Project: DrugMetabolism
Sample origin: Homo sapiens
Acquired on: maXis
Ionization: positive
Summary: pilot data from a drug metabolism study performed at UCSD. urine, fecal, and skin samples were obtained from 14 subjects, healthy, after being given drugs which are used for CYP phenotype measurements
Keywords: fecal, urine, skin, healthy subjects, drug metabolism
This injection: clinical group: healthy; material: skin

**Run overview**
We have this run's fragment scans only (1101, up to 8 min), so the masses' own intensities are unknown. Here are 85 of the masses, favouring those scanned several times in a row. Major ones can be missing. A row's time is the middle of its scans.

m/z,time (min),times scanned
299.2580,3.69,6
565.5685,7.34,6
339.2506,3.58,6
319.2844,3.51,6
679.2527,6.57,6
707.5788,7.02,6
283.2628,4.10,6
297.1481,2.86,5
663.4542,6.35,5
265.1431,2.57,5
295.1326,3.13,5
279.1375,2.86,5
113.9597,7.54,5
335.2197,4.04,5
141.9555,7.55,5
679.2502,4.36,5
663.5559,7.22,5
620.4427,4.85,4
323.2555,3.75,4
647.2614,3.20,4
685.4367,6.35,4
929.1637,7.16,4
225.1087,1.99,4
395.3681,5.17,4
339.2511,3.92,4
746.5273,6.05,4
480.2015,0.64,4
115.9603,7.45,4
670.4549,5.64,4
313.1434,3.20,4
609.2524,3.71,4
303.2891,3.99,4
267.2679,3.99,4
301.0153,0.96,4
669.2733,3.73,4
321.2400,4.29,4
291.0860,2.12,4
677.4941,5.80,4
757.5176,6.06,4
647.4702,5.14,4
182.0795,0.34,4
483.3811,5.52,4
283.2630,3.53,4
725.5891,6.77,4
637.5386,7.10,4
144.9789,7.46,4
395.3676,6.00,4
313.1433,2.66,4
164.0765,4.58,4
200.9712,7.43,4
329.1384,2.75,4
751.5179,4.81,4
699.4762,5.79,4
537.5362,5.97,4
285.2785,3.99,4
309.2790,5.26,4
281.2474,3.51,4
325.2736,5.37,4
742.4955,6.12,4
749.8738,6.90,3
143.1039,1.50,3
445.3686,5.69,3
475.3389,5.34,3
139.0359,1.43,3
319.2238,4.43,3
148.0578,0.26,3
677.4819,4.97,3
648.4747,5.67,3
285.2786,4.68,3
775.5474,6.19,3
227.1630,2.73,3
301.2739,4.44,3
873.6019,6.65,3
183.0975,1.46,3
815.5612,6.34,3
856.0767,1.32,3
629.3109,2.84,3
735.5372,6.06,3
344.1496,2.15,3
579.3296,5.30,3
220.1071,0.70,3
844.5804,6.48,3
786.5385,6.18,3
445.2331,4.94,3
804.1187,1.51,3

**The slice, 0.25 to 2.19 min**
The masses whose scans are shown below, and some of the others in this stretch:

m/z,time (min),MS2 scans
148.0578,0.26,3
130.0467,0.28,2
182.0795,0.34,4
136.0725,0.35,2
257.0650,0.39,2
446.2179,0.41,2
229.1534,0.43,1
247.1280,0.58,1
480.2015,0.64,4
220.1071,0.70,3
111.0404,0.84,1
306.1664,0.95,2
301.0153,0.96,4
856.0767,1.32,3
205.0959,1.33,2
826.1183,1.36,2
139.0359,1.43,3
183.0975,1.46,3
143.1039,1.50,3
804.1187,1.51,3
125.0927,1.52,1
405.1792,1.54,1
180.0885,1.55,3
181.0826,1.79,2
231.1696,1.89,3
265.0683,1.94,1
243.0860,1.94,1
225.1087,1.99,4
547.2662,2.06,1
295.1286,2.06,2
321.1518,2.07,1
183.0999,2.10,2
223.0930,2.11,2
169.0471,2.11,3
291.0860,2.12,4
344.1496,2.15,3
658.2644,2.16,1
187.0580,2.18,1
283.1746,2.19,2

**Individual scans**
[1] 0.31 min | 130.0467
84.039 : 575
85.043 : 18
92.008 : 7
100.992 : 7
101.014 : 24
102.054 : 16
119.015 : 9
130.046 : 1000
Ion formula C3H9NNaO3+; adduct and structure open. This scan alone may not settle the call.

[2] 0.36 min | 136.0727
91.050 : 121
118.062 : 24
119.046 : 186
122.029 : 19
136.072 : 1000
Precursor loses NH3 to 119.046, H2O to 118.062. Likely formula C6H11NO ([M+Na]+, ion C6H11NNaO+). This scan alone may not settle the call. Confidence 0.82.
Candidates for C6H11NO [M+Na]+, with the chance of each:
- N-isopropylacrylamide, C=CC(=O)NC(C)C: 0.29
- not listed: 0.71

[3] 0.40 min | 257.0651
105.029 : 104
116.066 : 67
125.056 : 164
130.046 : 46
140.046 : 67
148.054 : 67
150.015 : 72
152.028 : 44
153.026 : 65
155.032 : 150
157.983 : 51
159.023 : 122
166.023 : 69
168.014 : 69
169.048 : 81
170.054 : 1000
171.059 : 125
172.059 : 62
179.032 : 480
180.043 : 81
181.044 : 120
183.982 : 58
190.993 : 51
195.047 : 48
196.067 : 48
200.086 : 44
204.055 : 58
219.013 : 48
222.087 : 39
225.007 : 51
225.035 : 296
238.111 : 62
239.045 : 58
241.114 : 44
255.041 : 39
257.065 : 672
Ion formula C11H13O7+; adduct and structure open. This scan alone may not settle the call. Some main peaks are unassigned, so the spectrum may be mixed.

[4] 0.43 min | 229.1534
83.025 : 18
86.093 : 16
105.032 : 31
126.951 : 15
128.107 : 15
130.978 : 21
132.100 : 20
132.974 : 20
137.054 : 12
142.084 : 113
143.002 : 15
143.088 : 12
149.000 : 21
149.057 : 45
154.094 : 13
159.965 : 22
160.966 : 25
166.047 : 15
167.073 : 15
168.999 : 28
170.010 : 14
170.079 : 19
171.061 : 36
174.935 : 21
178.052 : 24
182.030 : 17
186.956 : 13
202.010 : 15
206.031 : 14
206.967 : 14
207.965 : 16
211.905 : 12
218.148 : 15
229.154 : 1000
Precursor loses C3H9N to 170.079. Small ions: 83.025 C3H3N2O+.

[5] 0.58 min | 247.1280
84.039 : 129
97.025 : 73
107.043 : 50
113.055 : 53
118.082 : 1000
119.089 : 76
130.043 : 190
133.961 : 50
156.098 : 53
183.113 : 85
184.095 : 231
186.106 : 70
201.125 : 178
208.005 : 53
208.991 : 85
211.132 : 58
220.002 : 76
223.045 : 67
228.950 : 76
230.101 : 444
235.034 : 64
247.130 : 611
Precursor loses NH3 to 230.101. Likely formula C10H18N2O5 ([M+H]+, ion C10H19N2O5+).

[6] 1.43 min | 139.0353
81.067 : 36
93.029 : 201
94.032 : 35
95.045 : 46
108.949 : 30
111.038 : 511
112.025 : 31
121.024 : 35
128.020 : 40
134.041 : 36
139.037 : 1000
Precursor loses CH2O2 to 93.029. Ion formula C5H8NaO3+; adduct and structure open. This scan alone may not settle the call.

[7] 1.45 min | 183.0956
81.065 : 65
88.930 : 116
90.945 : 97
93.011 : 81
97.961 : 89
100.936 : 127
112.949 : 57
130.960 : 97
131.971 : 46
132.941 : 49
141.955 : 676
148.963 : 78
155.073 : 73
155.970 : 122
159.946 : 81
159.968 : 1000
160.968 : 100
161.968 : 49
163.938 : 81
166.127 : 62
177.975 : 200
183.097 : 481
Likely inorganic or metal-containing ion. This scan alone may not settle the call. Confidence 0.78.

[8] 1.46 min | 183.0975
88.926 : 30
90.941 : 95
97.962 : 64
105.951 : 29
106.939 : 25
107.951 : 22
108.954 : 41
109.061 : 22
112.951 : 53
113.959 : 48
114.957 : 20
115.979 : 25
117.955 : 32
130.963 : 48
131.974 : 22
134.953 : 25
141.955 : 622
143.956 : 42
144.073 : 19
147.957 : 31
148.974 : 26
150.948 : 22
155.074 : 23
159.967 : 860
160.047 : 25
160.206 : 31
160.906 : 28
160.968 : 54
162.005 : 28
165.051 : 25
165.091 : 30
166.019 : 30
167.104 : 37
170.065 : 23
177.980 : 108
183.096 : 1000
Likely inorganic or metal-containing ion. Confidence 0.80.

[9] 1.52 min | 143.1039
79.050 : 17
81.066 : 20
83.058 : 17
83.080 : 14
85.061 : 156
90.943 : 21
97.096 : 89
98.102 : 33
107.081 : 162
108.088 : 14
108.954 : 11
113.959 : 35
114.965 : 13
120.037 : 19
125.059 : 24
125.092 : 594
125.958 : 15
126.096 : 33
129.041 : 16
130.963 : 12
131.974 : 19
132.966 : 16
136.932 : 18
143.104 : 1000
Precursor loses H2O to 125.092. Ion formula probably C6H16NaO2+. Another ion of the same compound would help confirm this. Confidence 0.84.

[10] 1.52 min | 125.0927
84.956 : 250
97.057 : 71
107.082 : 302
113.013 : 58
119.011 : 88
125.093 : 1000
Precursor loses H2O to 107.082. Ion formula probably C6H14NaO+. This scan alone may not settle the call.

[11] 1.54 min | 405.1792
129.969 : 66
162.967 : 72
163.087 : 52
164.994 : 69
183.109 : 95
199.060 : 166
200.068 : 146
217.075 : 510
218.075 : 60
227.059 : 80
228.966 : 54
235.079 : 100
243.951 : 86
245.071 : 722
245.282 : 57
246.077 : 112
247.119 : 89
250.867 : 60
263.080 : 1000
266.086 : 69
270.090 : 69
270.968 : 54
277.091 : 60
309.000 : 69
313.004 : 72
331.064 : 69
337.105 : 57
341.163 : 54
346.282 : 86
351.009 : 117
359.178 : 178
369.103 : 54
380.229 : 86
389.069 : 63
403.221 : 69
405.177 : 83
Ion formula probably C24H25N2O4+. This scan alone may not settle the call. Confidence 0.75.

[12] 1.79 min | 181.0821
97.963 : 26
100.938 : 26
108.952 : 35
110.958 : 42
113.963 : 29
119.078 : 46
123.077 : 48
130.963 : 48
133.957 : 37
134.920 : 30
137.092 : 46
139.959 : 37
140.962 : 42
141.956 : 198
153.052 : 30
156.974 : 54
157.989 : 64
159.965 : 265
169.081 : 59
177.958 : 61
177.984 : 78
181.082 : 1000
Likely inorganic or metal-containing ion. This scan alone may not settle the call. Confidence 0.75.

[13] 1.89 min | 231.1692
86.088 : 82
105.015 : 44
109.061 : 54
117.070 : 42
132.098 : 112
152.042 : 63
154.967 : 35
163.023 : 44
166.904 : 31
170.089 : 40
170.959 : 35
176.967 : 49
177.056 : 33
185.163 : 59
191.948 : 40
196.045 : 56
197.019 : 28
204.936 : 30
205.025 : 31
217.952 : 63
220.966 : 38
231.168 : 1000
Precursor loses CH2O2 to 185.163. Ion formula probably C11H23N2O3+. This scan alone may not settle the call.

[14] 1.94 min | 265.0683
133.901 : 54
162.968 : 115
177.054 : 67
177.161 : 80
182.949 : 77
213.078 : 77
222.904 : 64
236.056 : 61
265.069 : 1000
Ion formula C11H14NaO6+; adduct and structure open. Another ion of the same compound would help confirm this.

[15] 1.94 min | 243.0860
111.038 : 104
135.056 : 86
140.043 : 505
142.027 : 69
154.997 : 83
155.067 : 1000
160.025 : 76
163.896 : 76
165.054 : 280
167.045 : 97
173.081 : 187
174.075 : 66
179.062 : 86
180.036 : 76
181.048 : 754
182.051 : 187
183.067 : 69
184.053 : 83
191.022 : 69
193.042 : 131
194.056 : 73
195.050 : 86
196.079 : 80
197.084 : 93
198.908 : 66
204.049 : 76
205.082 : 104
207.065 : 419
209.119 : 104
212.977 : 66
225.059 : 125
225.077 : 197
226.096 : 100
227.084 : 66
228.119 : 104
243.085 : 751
Precursor loses 2 H2O to 207.065. Likely formula C11H14O6 ([M+H]+, ion C11H15O6+).

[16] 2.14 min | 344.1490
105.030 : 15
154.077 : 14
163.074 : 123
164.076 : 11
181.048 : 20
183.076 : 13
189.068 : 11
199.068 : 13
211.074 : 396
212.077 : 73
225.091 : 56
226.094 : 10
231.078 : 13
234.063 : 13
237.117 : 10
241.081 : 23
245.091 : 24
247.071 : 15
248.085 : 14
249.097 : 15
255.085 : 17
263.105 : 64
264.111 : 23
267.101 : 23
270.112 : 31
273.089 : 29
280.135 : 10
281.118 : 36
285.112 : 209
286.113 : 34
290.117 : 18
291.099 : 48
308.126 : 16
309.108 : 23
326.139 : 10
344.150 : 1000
Ion formula C19H22NO5+; adduct and structure open. Confidence 0.96.

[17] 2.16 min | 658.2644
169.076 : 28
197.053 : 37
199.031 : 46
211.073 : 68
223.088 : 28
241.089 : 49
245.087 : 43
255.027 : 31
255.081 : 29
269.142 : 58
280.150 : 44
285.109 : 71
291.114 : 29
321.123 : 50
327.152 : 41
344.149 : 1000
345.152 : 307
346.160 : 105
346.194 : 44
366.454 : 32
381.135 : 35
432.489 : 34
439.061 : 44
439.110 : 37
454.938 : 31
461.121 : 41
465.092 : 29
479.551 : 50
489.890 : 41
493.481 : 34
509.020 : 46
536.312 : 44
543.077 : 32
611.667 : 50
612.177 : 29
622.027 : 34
Ranked ion formulas (unconfirmed): C37H40NO10+ 0.10.

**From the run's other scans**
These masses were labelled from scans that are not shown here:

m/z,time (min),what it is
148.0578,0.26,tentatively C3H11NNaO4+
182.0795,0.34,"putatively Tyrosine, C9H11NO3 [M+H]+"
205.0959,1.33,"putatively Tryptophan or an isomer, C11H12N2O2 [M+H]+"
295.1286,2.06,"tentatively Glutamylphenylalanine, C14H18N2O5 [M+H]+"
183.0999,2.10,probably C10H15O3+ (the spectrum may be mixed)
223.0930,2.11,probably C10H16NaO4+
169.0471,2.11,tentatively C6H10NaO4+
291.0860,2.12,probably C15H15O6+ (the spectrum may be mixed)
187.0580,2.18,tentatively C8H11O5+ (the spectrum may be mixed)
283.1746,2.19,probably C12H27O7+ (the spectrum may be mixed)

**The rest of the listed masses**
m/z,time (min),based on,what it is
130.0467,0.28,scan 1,probably C3H9NNaO3+
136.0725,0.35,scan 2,probably C6H11NO [M+Na]+
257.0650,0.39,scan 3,probably C11H13O7+ (the spectrum may be mixed)
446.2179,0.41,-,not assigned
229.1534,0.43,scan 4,not assigned
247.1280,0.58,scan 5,probably C10H18N2O5 [M+H]+
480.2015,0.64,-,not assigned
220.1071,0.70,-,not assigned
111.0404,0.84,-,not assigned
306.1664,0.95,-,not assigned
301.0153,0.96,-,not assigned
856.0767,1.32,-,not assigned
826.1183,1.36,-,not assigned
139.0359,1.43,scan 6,probably C5H8NaO3+
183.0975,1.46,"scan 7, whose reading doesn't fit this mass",not assigned
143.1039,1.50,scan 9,tentatively C6H16NaO2+
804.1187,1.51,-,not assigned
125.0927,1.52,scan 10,tentatively C6H14NaO+
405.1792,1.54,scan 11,tentatively C24H25N2O4+
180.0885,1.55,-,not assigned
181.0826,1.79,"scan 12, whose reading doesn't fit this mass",not assigned
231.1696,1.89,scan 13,tentatively C11H23N2O3+
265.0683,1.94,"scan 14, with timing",probably [M+Na]+ of the molecule that gives 243.0860 (C11H14O6)
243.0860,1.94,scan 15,probably C11H14O6 [M+H]+
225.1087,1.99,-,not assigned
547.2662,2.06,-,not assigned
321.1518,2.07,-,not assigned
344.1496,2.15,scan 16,C19H22NO5+
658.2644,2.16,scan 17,not assigned

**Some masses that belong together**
- At 1.94 min, 2 masses probably come from one molecule, C11H14O6: 243.0860 [M+H]+ and 265.0683 [M+Na]+.